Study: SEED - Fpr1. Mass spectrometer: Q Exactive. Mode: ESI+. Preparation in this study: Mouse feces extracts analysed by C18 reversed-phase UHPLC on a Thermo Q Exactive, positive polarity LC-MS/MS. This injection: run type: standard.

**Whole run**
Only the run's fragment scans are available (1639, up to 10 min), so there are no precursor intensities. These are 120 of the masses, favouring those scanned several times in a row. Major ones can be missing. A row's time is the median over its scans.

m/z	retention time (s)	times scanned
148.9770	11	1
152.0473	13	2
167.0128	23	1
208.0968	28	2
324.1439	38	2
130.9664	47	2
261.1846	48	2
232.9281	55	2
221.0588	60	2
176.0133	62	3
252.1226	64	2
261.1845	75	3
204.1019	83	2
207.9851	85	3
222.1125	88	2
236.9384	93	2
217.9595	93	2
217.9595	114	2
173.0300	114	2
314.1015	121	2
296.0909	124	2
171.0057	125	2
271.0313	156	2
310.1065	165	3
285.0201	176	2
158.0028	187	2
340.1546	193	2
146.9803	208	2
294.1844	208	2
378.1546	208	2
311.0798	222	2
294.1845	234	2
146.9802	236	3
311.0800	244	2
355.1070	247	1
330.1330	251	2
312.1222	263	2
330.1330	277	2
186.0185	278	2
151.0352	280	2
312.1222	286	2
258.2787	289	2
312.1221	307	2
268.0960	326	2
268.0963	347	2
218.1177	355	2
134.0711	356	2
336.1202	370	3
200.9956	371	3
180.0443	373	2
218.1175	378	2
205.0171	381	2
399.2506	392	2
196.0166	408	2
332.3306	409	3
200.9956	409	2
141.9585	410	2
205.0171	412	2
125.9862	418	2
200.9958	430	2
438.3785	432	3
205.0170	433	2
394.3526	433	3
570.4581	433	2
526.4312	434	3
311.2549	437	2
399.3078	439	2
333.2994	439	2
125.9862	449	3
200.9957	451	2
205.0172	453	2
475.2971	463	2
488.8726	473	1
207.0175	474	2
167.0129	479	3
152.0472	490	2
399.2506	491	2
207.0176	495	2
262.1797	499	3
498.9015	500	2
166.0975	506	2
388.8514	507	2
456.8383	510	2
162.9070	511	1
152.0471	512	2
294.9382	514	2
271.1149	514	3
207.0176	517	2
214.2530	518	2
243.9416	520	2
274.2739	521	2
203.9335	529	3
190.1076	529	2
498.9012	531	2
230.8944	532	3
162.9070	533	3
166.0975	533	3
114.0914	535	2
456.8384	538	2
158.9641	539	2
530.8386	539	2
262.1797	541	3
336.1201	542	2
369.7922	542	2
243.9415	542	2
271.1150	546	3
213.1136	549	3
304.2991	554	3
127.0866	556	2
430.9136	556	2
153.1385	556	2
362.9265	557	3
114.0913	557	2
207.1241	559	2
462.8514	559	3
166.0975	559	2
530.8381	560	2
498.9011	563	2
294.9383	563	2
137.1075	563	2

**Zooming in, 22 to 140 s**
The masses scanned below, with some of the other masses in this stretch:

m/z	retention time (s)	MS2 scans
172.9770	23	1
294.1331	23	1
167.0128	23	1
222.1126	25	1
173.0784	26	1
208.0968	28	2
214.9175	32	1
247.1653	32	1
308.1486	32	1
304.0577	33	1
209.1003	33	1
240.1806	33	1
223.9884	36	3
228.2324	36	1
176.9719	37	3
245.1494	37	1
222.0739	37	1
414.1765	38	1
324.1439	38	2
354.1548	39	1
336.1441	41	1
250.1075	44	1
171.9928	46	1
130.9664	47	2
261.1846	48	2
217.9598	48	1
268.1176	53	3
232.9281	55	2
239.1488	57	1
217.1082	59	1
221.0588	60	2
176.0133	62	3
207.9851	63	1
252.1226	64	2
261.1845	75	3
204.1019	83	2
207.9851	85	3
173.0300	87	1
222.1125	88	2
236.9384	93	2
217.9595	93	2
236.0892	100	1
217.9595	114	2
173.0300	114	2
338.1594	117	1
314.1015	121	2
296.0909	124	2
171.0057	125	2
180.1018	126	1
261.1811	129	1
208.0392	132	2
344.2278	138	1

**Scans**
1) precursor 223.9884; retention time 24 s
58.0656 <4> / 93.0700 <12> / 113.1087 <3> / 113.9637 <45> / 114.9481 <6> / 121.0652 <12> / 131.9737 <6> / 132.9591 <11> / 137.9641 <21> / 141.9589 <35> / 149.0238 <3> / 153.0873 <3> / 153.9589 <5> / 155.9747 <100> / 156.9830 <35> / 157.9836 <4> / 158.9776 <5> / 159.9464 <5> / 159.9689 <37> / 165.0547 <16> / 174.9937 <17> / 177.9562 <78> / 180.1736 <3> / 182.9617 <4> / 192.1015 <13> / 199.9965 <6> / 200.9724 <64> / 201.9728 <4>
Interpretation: Reads as inorganic or metal-containing ion. Estimated probability 0.80.

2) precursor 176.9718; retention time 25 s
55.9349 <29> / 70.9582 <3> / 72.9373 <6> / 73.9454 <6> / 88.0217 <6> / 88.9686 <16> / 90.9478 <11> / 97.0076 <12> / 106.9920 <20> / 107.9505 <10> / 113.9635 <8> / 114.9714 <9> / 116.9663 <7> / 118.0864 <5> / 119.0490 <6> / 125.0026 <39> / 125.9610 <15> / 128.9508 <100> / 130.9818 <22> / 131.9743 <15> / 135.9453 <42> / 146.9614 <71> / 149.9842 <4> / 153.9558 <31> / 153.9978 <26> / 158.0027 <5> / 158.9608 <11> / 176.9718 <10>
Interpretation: Reads as inorganic or metal-containing ion. Estimated probability 0.80.

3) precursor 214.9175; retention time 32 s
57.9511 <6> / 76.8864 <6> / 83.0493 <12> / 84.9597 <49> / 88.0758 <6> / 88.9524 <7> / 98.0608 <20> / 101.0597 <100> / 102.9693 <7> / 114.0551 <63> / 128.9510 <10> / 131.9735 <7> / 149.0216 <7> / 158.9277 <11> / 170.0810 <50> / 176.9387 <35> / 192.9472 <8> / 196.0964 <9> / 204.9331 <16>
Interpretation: Reads as inorganic or metal-containing ion. This scan alone may not settle the call. Estimated probability 0.78.

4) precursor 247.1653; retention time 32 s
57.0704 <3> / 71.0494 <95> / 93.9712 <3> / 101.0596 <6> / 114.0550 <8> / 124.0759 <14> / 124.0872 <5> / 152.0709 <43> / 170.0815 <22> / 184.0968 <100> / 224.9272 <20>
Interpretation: Likely formula C11H19NO4 ([M+NH4]+, ion C11H23N2O4+). Estimated probability 0.85.
Assigned peaks: 184.0968 C9H14NO3+; 170.0815 C8H12NO3+; 152.0709 C8H10NO2+; 124.0759 C7H10NO+; 114.0550 C5H8NO2+ (loss of C6H15NO2); 101.0596 C5H9O2+ (loss of C6H14N2O2); 71.0494 C4H7O+ (loss of C7H16N2O3)

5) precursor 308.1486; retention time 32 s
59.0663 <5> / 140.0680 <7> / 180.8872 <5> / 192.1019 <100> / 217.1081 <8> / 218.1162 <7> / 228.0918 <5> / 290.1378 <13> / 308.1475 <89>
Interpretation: Best ion formula, uncertain: C16H22NO5+. Estimated probability 0.57.
Assigned peaks: 308.1475 C16H22NO5+ (precursor); 290.1378 C16H20NO4+ (loss of H2O); 218.1162 C13H16NO2+ (loss of C3H6O3); 217.1081 C10H17O5+ (loss of C6H5N); 192.1019 C11H14NO2+ (loss of C5H8O3)

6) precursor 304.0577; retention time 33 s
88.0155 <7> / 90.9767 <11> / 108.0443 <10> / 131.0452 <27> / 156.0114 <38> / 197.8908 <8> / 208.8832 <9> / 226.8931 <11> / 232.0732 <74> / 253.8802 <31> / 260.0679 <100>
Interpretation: Best ion formula, uncertain: C16H11NNaO4+. Estimated probability 0.57.
Assigned peaks: 260.0679 C15H11NNaO2+ (loss of CO2); 232.0732 C14H11NNaO+ (loss of C2O3); 108.0443 C6H6NO+ (loss of C10H5NaO3); 88.0155 C4H3NNa+
Possible structures for C16H11NO4 [M+Na]+ (probability): O=C(O)C(=O)N1c2ccccc2CC(=O)c2ccccc21 (in silico) 6%; O=C(O)C(=O)N1c2ccccc2C2OC2c2ccccc21 (in silico) 4%; other 90%

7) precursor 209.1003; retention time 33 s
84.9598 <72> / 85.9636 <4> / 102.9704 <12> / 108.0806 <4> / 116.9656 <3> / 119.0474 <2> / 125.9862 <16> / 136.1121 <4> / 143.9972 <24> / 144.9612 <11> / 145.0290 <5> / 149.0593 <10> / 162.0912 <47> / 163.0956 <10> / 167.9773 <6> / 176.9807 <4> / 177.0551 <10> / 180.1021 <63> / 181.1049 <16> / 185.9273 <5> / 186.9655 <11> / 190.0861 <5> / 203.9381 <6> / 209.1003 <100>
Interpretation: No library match. Formula: undetermined.

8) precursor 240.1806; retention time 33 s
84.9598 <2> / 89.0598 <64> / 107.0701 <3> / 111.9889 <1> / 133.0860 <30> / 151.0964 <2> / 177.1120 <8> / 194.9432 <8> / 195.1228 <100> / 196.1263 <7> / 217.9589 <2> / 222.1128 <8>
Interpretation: [M+NH4]+ of C10H22O5, probably 3,6,9,12-Tetraoxatetradecan-1-ol, CCOCCOCCOCCOCCO. Estimated probability 0.73. Likely class: Organooxygen compounds.
Assigned peaks: 195.1228 C8H19O5+ (loss of C2H7N); 177.1120 C8H17O4+; 89.0598 C4H9O2+
Possible structures for C10H22O5 [M+NH4]+ (probability): 3,6,9,12-Tetraoxatetradecan-1-ol, CCOCCOCCOCCOCCO 73%; other 27%

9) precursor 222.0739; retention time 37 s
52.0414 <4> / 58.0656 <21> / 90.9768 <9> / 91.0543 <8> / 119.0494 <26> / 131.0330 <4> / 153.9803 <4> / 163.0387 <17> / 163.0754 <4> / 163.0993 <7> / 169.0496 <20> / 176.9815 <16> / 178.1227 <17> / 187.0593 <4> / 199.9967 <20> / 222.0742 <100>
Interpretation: Best ion formula, uncertain: C9H13NNaO4+. Another ion of the same compound would help confirm this. Estimated probability 0.78.
Assigned peaks: 222.0742 C9H13NNaO4+ (precursor); 169.0496 C8H9O4+ (loss of CH4NNa); 163.0387 C9H7O3+; 131.0330 C5H7O4+ (loss of C4H6NNa); 119.0494 C8H7O+; 91.0543 C7H7+ (loss of C2H6NNaO4); 58.0656 C3H8N+ (loss of C6H5NaO4)

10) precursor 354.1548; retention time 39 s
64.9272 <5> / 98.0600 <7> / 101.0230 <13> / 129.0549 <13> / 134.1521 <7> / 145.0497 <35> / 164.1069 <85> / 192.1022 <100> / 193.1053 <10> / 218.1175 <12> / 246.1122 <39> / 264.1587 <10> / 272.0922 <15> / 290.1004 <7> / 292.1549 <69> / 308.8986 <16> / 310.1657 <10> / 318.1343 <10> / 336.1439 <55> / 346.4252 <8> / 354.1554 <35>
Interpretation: Likely formula C17H23NO7 ([M+H]+, ion C17H24NO7+). Estimated probability 0.95.
Assigned peaks: 354.1554 C17H24NO7+ (precursor); 336.1439 C17H22NO6+ (loss of H2O); 318.1343 C17H20NO5+ (loss of 2 H2O); 310.1657 C16H24NO5+ (loss of CO2); 292.1549 C16H22NO4+ (loss of CH2O3); 290.1004 C15H16NO5+; 272.0922 C15H14NO4+; 264.1587 C15H22NO3+ (loss of C2H2O4); 246.1122 C14H16NO3+ (loss of C3H8O4); 218.1175 C13H16NO2+ (loss of C4H8O5); 192.1022 C11H14NO2+ (loss of C6H10O5); 164.1069 C10H14NO+ (loss of C7H10O6); 145.0497 C6H9O4+; 129.0549 C6H9O3+; 101.0230 C4H5O3+; 98.0600 C5H8NO+

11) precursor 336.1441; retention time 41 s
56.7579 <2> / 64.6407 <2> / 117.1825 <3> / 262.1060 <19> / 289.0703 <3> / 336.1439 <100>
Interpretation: Ion formula C17H22NO6+; adduct and structure open. Another ion of the same compound would help confirm this. Estimated probability 0.94.
Assigned peaks: 336.1439 C17H22NO6+ (precursor); 262.1060 C14H16NO4+ (loss of C3H6O2)

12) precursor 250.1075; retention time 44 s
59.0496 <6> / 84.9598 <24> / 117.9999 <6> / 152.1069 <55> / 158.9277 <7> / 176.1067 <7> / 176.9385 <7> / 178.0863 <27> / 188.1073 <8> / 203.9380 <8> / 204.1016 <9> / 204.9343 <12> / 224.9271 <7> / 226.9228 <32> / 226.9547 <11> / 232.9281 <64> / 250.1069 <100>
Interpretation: Ion formula C13H16NO4+; adduct and structure open. Another ion of the same compound would help confirm this.

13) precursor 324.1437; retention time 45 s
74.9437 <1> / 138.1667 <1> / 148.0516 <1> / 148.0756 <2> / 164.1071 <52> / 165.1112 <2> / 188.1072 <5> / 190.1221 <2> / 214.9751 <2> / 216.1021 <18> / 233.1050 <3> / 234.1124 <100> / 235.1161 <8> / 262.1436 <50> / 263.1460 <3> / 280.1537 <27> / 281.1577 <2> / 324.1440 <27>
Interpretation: Best ion formula, uncertain: C16H22NO6+. Estimated probability 0.63.
Assigned peaks: 324.1440 C16H22NO6+ (precursor); 280.1537 C15H22NO4+ (loss of CO2); 262.1436 C15H20NO3+ (loss of CH2O3); 234.1124 C13H16NO3+ (loss of C3H6O3); 216.1021 C13H14NO2+ (loss of C3H8O4); 188.1072 C12H14NO+ (loss of C4H8O5); 164.1071 C10H14NO+ (loss of C6H8O5)

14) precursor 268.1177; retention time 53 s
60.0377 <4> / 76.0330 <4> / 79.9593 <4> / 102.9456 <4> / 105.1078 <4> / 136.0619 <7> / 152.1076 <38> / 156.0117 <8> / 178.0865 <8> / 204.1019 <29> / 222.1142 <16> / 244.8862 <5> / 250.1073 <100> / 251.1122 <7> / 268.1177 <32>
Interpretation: Likely formula C13H17NO5 ([M+H]+, ion C13H18NO5+). Estimated probability 0.88.
Assigned peaks: 268.1177 C13H18NO5+ (precursor); 250.1073 C13H16NO4+ (loss of H2O); 222.1142 C12H16NO3+ (loss of CH2O2); 204.1019 C12H14NO2+ (loss of CH2O2 + H2O); 178.0865 C10H12NO2+ (loss of C3H6O3); 152.1076 C9H14NO+ (loss of C4H4O4); 136.0619 C4H10NO4+ (loss of C9H8O)

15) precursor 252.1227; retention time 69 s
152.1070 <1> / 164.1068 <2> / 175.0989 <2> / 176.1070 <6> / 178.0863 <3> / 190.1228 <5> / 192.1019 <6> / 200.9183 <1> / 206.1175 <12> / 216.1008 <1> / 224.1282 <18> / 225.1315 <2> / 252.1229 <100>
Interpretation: Likely formula C13H17NO4 ([M+H]+, ion C13H18NO4+). Estimated probability 0.87.
Assigned peaks: 252.1229 C13H18NO4+ (precursor); 224.1282 C12H18NO3+ (loss of CO); 216.1008 C13H14NO2+ (loss of 2 H2O); 206.1175 C12H16NO2+ (loss of CH2O2); 192.1019 C11H14NO2+ (loss of C2H4O2); 190.1228 C12H16NO+ (loss of CH2O3); 178.0863 C10H12NO2+ (loss of C3H6O2); 176.1070 C11H14NO+ (loss of C2H4O3); 164.1068 C10H14NO+ (loss of C3H4O3)

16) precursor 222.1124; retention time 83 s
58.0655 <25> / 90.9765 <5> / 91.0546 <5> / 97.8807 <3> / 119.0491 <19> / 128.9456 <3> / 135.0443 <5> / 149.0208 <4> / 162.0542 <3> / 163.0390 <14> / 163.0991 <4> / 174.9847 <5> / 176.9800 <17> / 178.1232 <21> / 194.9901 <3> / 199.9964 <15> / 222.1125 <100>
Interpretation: Best ion formula, uncertain: C12H16NO3+. Estimated probability 0.77.
Assigned peaks: 222.1125 C12H16NO3+ (precursor); 178.1232 C11H16NO+ (loss of CO2); 163.0390 C9H7O3+ (loss of C3H9N); 162.0542 C9H8NO2+ (loss of C3H8O); 135.0443 C8H7O2+ (loss of C4H9NO); 119.0491 C8H7O+ (loss of C4H9NO2); 91.0546 C7H7+ (loss of C5H9NO3); 58.0655 C3H8N+ (loss of C9H8O3)

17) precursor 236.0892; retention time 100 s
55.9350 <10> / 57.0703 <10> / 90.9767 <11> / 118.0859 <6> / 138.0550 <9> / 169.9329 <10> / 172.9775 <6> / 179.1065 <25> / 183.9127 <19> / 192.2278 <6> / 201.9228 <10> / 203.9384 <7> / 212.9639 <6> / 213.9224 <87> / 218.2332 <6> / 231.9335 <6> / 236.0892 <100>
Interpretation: Ion formula C10H15NNaO4+; adduct and structure open. Another ion of the same compound would help confirm this.

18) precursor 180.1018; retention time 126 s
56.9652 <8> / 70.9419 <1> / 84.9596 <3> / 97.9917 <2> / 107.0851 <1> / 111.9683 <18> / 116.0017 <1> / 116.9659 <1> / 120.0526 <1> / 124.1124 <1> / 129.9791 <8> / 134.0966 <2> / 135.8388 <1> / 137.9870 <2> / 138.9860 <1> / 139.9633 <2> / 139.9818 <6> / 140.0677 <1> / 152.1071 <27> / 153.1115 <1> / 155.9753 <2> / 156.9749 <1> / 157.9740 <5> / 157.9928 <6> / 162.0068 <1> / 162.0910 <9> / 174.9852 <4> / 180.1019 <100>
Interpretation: [M+H]+ of C10H13NO2; best candidate, uncertain: fusaric acid, CCCCc1ccc(C(=O)O)nc1.

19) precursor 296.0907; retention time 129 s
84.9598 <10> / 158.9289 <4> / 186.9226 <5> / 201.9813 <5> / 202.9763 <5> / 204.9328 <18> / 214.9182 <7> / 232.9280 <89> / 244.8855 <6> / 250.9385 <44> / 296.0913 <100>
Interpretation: Reads as inorganic or metal-containing ion. Estimated probability 0.80.

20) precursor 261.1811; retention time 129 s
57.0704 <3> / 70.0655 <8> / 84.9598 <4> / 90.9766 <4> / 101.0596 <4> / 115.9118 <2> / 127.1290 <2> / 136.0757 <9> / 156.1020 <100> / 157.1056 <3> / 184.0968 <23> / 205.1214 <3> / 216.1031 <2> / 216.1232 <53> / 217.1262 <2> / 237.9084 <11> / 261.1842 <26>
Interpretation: Best ion formula, uncertain: C12H25N2O4+. Estimated probability 0.64.
Assigned peaks: 216.1232 C10H18NO4+ (loss of C2H7N); 184.0968 C9H14NO3+; 156.1020 C8H14NO2+ (loss of C4H11NO2); 136.0757 C8H10NO+; 70.0655 C4H8N+ (loss of C8H17NO4)

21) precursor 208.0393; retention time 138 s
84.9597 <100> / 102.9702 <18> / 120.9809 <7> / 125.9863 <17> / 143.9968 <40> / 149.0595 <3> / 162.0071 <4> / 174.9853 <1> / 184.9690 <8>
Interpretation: Likely calcium adduct ion: CaC7H10N3O2+. Estimated probability 0.80.

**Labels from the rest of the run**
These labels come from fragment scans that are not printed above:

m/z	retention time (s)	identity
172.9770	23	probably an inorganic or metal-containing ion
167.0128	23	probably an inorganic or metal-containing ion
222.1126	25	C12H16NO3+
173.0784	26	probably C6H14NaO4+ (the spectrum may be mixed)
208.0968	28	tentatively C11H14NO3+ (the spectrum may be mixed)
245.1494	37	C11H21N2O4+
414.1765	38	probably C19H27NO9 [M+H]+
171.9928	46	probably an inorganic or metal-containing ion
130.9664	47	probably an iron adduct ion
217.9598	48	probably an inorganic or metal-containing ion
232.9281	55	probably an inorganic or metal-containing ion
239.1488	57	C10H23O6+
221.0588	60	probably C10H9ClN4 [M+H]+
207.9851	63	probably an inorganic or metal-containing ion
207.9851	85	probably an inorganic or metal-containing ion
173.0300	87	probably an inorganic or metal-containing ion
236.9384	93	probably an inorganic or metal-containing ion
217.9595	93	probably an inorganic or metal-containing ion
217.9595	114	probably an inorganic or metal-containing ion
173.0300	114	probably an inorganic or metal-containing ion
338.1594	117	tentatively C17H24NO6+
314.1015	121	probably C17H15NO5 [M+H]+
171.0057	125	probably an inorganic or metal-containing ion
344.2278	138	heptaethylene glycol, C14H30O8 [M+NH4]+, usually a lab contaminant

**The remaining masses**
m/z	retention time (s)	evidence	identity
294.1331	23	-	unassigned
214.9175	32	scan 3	probably an inorganic or metal-containing ion
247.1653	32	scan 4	probably C11H19NO4 [M+NH4]+
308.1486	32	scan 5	tentatively C16H22NO5+
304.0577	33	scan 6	tentatively C16H11NNaO4+
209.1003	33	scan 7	unassigned
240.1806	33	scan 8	likely 3,6,9,12-Tetraoxatetradecan-1-ol, C10H22O5 [M+NH4]+, usually a lab contaminant
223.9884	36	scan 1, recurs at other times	probably an inorganic or metal-containing ion (perhaps background, or a peak's tail)
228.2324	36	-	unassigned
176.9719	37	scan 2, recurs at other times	probably an inorganic or metal-containing ion (perhaps background, or a peak's tail)
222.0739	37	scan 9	tentatively C9H13NNaO4+
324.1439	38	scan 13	tentatively C16H22NO6+
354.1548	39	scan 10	probably C17H23NO7 [M+H]+
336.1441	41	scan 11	probably C17H22NO6+
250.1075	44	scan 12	probably C13H16NO4+
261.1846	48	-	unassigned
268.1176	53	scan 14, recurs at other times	probably C13H17NO5 [M+H]+ (perhaps background, or a peak's tail)
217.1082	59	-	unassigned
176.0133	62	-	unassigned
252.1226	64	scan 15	probably C13H17NO4 [M+H]+
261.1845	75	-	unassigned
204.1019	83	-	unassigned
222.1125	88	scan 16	tentatively C12H16NO3+
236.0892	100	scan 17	probably C10H15NNaO4+
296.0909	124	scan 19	probably an inorganic or metal-containing ion
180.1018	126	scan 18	tentatively fusaric acid, C10H13NO2 [M+H]+
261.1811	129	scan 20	tentatively C12H25N2O4+
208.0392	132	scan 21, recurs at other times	probably a calcium adduct ion (perhaps background, or a peak's tail)